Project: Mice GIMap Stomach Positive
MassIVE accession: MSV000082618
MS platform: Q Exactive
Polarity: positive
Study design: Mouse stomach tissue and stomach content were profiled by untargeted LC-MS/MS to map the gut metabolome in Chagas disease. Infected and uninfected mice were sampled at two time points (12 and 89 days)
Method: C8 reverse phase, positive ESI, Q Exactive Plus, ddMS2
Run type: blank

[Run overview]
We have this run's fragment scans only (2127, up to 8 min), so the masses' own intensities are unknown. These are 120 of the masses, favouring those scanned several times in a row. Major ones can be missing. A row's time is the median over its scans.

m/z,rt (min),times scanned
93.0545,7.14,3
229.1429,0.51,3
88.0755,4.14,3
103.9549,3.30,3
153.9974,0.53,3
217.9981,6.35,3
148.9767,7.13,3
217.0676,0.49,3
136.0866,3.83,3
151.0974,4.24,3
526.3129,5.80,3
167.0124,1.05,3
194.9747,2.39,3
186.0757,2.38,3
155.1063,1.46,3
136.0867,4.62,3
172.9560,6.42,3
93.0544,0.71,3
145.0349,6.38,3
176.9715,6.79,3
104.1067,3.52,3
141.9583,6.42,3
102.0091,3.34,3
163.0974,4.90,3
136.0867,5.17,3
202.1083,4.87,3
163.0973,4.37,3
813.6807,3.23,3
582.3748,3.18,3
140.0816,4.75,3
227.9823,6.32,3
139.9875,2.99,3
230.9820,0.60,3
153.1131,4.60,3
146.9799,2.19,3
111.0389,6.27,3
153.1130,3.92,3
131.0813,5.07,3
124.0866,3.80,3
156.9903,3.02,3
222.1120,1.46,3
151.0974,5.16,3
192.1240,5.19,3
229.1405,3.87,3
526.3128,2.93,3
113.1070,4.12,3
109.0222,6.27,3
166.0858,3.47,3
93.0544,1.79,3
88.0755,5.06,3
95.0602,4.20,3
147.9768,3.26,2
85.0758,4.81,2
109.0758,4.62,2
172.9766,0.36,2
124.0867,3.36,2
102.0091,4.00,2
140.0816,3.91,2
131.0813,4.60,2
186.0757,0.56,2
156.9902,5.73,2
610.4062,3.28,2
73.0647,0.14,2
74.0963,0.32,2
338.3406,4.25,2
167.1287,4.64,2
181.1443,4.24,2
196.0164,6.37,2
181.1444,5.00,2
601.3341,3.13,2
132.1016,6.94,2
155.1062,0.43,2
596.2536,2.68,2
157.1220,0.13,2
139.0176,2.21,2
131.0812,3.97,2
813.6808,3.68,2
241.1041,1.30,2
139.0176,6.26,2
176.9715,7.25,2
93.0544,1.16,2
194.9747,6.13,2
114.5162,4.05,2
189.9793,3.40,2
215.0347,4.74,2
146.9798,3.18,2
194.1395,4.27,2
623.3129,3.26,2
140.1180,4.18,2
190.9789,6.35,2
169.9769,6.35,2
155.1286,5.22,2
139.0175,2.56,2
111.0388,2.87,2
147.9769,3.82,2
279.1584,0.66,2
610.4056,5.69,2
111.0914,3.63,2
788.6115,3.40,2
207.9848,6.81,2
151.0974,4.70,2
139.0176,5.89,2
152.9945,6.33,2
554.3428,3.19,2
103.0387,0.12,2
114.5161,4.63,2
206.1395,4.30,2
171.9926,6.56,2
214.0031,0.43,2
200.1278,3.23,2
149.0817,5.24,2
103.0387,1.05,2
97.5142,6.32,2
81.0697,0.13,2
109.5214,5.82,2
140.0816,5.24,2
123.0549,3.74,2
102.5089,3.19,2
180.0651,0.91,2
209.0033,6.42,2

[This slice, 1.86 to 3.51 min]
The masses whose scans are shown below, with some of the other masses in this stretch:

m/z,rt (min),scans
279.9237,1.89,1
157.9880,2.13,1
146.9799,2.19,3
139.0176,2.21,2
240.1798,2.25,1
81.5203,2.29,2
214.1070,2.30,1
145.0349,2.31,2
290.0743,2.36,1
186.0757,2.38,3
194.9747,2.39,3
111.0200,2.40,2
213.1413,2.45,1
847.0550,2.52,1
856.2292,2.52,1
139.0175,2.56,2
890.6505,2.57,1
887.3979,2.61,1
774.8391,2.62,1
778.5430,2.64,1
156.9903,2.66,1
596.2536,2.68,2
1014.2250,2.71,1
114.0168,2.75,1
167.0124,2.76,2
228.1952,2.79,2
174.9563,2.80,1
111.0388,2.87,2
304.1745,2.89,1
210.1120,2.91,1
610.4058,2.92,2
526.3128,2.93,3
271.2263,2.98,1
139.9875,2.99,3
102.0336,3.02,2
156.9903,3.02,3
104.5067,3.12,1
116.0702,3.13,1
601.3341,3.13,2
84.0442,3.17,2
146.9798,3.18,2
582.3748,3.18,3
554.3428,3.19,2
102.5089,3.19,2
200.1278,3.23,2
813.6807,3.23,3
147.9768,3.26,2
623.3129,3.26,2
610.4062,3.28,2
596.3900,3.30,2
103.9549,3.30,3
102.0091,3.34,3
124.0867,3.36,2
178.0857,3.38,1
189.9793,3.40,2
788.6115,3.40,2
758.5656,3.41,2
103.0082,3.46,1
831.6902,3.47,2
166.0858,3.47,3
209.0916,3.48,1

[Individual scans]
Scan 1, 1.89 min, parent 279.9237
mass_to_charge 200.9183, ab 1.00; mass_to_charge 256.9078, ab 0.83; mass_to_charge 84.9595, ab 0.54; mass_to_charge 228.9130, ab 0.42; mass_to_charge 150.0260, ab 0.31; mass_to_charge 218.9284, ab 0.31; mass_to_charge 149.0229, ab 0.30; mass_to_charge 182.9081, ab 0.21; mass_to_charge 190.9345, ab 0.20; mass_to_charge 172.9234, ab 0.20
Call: Reads as inorganic or metal-containing ion.

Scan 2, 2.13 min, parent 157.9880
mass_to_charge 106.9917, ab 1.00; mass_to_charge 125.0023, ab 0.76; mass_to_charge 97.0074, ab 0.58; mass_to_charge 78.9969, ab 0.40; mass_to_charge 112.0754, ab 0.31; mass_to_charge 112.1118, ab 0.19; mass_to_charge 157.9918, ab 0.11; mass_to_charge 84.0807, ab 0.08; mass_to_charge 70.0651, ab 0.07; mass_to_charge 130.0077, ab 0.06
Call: Formula: undetermined. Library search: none.

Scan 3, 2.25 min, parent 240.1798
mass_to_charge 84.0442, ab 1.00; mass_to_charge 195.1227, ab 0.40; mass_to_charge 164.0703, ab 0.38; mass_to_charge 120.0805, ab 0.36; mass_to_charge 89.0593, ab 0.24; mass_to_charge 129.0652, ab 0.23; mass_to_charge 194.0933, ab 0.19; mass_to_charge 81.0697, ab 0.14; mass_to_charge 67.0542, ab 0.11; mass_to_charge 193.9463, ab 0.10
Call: Ion formula probably C10H26NO5+. This spectrum alone may not be enough to confirm it.
Annotated peaks: 67.0542 C5H7+ | 81.0697 C6H9+ | 89.0593 C4H9O2+ | 195.1227 C8H19O5+

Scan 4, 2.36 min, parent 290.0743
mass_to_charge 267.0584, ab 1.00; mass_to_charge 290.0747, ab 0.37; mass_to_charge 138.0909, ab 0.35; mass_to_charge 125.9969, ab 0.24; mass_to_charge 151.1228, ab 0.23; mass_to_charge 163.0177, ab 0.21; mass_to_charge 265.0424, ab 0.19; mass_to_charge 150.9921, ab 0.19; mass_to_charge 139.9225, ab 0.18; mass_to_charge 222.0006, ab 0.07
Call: Fragments with one fitting formula: 138.0909 C8H12NO+. Formula: undetermined. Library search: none.

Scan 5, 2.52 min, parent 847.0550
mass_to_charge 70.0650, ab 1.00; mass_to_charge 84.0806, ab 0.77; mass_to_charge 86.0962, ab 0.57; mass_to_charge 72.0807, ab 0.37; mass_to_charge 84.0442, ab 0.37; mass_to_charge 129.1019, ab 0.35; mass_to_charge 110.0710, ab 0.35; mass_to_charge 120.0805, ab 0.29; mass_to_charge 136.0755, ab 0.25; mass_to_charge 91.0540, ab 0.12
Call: Fragments with one fitting formula: 136.0755 C8H10NO+, 129.1019 C6H13N2O+, 120.0805 C8H10N+, 110.0710 C5H8N3+, 91.0540 C7H7+, 86.0962 C5H12N+, 84.0806 C5H10N+, 84.0442 C4H6NO+, 72.0807 C4H10N+, 70.0650 C4H8N+. Commonly read as 136.0755 (tyrosine immonium), 120.0805 (phenylalanine immonium), 110.0710 (histidine immonium), though other structures fit. Formula: undetermined. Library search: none.

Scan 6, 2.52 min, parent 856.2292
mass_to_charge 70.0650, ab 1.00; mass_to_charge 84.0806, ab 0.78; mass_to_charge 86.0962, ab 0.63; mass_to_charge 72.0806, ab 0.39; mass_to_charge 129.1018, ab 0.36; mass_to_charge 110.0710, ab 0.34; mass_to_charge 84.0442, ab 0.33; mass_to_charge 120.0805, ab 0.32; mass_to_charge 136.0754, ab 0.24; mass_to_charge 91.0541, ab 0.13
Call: Fragments with one fitting formula: 136.0754 C8H10NO+, 129.1018 C6H13N2O+, 120.0805 C8H10N+, 110.0710 C5H8N3+, 91.0541 C7H7+, 86.0962 C5H12N+, 84.0806 C5H10N+, 84.0442 C4H6NO+, 72.0806 C4H10N+, 70.0650 C4H8N+. Commonly read as 136.0754 (tyrosine immonium), 120.0805 (phenylalanine immonium), 110.0710 (histidine immonium), though other structures fit. Formula: undetermined. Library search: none.

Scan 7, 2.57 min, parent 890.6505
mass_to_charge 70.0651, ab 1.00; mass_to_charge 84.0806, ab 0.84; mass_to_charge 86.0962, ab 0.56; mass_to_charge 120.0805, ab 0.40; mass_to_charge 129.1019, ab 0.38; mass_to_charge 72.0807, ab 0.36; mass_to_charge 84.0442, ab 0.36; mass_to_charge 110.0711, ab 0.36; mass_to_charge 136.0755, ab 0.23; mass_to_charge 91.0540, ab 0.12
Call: Fragments with one fitting formula: 136.0755 C8H10NO+, 129.1019 C6H13N2O+, 120.0805 C8H10N+, 110.0711 C5H8N3+, 91.0540 C7H7+, 86.0962 C5H12N+, 84.0806 C5H10N+, 84.0442 C4H6NO+, 72.0807 C4H10N+, 70.0651 C4H8N+. Commonly read as 136.0755 (tyrosine immonium), 120.0805 (phenylalanine immonium), 110.0711 (histidine immonium), though other structures fit. Formula: undetermined. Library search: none.

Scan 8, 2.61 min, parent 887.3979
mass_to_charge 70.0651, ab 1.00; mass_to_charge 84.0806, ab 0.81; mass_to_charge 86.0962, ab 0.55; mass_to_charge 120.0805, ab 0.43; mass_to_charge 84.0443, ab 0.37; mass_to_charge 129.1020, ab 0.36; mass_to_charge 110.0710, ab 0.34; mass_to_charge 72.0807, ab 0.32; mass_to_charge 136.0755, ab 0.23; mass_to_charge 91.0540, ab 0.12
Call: Fragments with one fitting formula: 136.0755 C8H10NO+, 129.1020 C6H13N2O+, 120.0805 C8H10N+, 110.0710 C5H8N3+, 91.0540 C7H7+, 86.0962 C5H12N+, 84.0806 C5H10N+, 84.0443 C4H6NO+, 72.0807 C4H10N+, 70.0651 C4H8N+. Commonly read as 136.0755 (tyrosine immonium), 120.0805 (phenylalanine immonium), 110.0710 (histidine immonium), though other structures fit. Formula: undetermined. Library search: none.

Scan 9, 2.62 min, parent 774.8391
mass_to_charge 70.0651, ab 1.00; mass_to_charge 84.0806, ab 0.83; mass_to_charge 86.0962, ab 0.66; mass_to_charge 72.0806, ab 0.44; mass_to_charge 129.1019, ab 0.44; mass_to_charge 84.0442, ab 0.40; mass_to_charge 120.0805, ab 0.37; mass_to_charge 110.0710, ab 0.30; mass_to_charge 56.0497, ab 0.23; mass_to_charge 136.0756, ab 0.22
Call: Fragments with one fitting formula: 136.0756 C8H10NO+, 129.1019 C6H13N2O+, 120.0805 C8H10N+, 110.0710 C5H8N3+, 86.0962 C5H12N+, 84.0806 C5H10N+, 84.0442 C4H6NO+, 72.0806 C4H10N+, 70.0651 C4H8N+, 56.0497 C3H6N+. Commonly read as 136.0756 (tyrosine immonium), 120.0805 (phenylalanine immonium), 110.0710 (histidine immonium), though other structures fit. Formula: undetermined. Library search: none.

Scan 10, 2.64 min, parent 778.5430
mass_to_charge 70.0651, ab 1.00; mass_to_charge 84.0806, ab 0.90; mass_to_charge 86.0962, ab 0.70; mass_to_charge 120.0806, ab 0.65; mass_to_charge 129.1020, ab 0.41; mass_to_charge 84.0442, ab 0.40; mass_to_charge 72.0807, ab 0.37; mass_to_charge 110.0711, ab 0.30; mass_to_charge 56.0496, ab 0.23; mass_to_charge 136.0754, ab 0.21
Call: Fragments with one fitting formula: 136.0754 C8H10NO+, 129.1020 C6H13N2O+, 120.0806 C8H10N+, 110.0711 C5H8N3+, 86.0962 C5H12N+, 84.0806 C5H10N+, 84.0442 C4H6NO+, 72.0807 C4H10N+, 70.0651 C4H8N+, 56.0496 C3H6N+. Commonly read as 136.0754 (tyrosine immonium), 120.0806 (phenylalanine immonium), 110.0711 (histidine immonium), though other structures fit. Formula: undetermined. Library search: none.

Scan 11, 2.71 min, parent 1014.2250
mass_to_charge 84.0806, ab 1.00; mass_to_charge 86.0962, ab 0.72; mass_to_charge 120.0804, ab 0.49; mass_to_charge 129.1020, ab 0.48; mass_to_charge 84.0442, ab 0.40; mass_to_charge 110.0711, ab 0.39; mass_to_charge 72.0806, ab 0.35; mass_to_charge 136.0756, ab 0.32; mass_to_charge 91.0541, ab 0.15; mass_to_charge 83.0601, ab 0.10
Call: Fragments with one fitting formula: 136.0756 C8H10NO+, 129.1020 C6H13N2O+, 120.0804 C8H10N+, 110.0711 C5H8N3+, 91.0541 C7H7+, 86.0962 C5H12N+, 84.0806 C5H10N+, 84.0442 C4H6NO+, 83.0601 C4H7N2+, 72.0806 C4H10N+. Commonly read as 136.0756 (tyrosine immonium), 120.0804 (phenylalanine immonium), 110.0711 (histidine immonium), though other structures fit. Formula: undetermined. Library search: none.

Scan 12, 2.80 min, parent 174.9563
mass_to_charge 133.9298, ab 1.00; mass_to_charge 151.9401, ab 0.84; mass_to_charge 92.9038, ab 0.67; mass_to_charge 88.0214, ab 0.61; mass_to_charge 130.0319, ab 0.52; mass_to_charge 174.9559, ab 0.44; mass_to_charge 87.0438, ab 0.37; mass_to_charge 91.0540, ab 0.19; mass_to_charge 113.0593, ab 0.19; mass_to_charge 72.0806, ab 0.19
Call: Formula: undetermined. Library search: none.

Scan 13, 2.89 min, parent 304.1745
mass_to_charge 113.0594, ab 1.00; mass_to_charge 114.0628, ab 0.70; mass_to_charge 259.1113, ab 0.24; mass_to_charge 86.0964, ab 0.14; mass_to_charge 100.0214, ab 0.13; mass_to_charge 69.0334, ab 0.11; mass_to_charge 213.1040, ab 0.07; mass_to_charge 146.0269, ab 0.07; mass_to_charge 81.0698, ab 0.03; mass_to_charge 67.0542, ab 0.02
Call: [M+NH4]+ of C14H22O6; best candidate, uncertain: C=C(C)C(=O)OCCOCCOCCOC(=O)C(=C)C.
Annotated peaks: 69.0334 C4H5O+ | 113.0594 C6H9O2+
Chance of each structure for C14H22O6 [M+NH4]+: C=C(C)C(=O)OCCOCCOCCOC(=O)C(=C)C: 0.59 | none of these: 0.41

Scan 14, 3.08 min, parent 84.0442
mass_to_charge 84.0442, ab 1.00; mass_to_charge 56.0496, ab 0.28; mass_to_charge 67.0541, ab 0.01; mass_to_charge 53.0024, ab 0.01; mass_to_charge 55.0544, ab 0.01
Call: Ion C4H6NO+, likely [M+H]+ of C4H5NO; structure open.
Annotated peaks: 56.0496 C3H6N+ | 84.0442 C4H6NO+ (precursor)

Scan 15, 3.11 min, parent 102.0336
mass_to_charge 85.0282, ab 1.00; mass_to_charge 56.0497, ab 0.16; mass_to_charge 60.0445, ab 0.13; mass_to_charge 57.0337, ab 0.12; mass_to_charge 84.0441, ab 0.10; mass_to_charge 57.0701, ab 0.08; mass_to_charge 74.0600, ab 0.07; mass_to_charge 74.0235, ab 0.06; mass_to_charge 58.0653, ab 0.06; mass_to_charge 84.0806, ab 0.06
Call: Formula: undetermined. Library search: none.

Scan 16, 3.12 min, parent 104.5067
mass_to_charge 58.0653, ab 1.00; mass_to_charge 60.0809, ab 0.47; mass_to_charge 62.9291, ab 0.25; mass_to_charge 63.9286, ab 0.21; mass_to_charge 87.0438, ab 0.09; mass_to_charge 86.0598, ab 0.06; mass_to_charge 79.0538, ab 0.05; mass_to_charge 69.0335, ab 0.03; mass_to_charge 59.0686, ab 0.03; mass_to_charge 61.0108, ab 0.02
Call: Formula: undetermined. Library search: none.

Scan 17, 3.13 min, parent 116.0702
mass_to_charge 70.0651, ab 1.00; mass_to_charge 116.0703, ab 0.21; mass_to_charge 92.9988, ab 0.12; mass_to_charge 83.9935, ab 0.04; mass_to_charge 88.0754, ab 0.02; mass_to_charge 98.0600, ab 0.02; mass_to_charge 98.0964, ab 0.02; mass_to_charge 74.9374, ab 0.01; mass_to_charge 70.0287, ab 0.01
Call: [M+H]+ of C5H9NO2, probably Proline, O=C(O)C1CCCN1. Class: Carboxylic acids and derivatives.
Annotated peaks: 70.0651 C4H8N+ pyrrolinium (proline/pyrrolidine immonium) | 116.0703 C5H10NO2+ (precursor)
Chance of each structure for C5H9NO2 [M+H]+: Proline, O=C(O)C1CCCN1: 0.74 | 2-(prop-1-enylamino)acetic acid, CC=CNCC(=O)O: 0.05 | 2-iminopentanoic acid, CCCC(=N)C(=O)O: 0.04 | none of these: 0.17

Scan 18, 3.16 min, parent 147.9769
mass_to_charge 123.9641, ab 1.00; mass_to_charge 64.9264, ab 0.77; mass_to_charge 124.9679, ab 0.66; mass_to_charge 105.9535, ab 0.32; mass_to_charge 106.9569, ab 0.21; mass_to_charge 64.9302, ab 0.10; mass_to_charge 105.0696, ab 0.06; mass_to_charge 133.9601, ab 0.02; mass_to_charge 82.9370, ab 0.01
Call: Reads as inorganic or metal-containing ion.

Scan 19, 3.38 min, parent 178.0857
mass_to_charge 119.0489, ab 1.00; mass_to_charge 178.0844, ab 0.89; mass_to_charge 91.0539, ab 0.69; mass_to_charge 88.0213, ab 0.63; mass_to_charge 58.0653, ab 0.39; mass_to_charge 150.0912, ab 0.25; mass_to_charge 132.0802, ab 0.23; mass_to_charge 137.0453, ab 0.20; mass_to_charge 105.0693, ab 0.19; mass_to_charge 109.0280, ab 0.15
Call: Losses from the precursor: CO to 150.0912, CH2O2 to 132.0802. Fragments with one fitting formula: 150.0912 C9H12NO+, 137.0453 C5H5N4O+, 132.0802 C9H10N+, 109.0280 C6H5O2+, 105.0693 C8H9+, 91.0539 C7H7+, 58.0653 C3H8N+. Commonly read as 91.0539 (benzyl or tropylium), though other structures fit. Formula: undetermined. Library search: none.

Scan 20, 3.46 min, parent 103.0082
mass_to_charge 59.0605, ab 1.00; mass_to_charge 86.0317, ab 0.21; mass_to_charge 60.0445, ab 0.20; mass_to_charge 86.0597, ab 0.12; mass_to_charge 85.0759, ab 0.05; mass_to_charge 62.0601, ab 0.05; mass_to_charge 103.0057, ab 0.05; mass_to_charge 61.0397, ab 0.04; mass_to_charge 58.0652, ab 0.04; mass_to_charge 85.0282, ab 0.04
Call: Formula: undetermined. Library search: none.

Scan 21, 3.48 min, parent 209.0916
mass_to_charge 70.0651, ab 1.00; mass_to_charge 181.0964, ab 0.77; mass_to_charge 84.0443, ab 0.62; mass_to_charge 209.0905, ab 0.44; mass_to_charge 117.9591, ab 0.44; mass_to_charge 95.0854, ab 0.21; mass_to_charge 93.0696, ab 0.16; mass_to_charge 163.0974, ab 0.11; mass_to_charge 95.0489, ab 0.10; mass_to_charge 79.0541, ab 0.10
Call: Ion formula probably C10H13N2O3+.
Annotated peaks: 70.0651 C4H8N+ | 79.0541 C6H7+ | 84.0443 C4H6NO+ | 93.0696 C7H9+ | 95.0489 C6H7O+ | 95.0854 C7H11+ | 181.0964 C9H13N2O2+ | 209.0905 C10H13N2O3+ (precursor)
Chance of each structure: Cyclo(Pro-Glu), O=C(O)CCC1NC(=O)C2CCCN2C1=O as [M+H-H2O]+: 0.39 | 1,7-diazatricyclo[7.3.0.03,7]dodecane-2,6,8-trione, O=C1C2CCC(=O)N2C(=O)C2CCCN12 as [M+H]+: 0.07 | PyroGlu-Pro, O=C1CCC(C(=O)N2CCCC2C(=O)O)N1 as [M+H-H2O]+: 0.04 | none of these: 0.50

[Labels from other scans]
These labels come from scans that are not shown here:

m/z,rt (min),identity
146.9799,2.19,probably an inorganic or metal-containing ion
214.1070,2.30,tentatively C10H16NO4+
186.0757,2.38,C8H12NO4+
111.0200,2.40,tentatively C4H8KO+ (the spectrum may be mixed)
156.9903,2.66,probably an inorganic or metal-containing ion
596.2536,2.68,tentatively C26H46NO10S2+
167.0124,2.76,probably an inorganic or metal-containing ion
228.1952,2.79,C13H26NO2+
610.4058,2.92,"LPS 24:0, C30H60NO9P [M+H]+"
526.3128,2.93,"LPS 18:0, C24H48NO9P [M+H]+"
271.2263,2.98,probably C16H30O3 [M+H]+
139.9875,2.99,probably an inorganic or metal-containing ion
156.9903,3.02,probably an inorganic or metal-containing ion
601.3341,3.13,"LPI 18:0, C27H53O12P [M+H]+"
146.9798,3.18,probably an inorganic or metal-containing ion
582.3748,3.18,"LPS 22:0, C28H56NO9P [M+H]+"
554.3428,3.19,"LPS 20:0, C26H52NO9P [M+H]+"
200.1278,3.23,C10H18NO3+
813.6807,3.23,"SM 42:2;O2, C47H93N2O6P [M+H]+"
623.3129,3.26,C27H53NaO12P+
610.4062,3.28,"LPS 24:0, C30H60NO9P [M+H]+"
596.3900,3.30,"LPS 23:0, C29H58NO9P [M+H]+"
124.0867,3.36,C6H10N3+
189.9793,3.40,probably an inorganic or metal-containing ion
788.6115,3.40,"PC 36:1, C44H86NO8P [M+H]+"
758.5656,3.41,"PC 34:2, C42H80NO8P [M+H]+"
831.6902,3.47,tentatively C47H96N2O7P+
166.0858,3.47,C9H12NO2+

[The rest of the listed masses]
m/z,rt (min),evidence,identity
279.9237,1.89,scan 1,probably an inorganic or metal-containing ion
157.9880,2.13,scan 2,no label
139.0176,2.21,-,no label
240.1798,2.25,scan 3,tentatively C10H26NO5+
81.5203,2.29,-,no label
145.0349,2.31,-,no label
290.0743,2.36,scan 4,no label
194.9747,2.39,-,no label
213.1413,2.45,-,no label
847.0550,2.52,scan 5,no label
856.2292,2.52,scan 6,no label
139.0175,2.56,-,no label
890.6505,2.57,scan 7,no label
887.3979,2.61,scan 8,no label
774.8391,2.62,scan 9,no label
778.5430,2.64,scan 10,no label
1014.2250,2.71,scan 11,no label
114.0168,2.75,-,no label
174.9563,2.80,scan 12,no label
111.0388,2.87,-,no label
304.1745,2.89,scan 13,"tentatively C=C(C)C(=O)OCCOCCOCCOC(=O)C(=C)C, C14H22O6 [M+NH4]+, usually a lab contaminant"
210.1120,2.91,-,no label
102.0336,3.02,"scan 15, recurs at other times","no label (perhaps background, or a peak's tail)"
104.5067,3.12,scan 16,no label
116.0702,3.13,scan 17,"likely Proline, C5H9NO2 [M+H]+"
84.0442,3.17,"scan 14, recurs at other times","probably C4H5NO [M+H]+ (perhaps background, or a peak's tail)"
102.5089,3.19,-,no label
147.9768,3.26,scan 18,probably an inorganic or metal-containing ion
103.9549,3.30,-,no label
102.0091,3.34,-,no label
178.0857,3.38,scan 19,no label
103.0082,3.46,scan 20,no label
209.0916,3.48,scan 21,tentatively C10H13N2O3+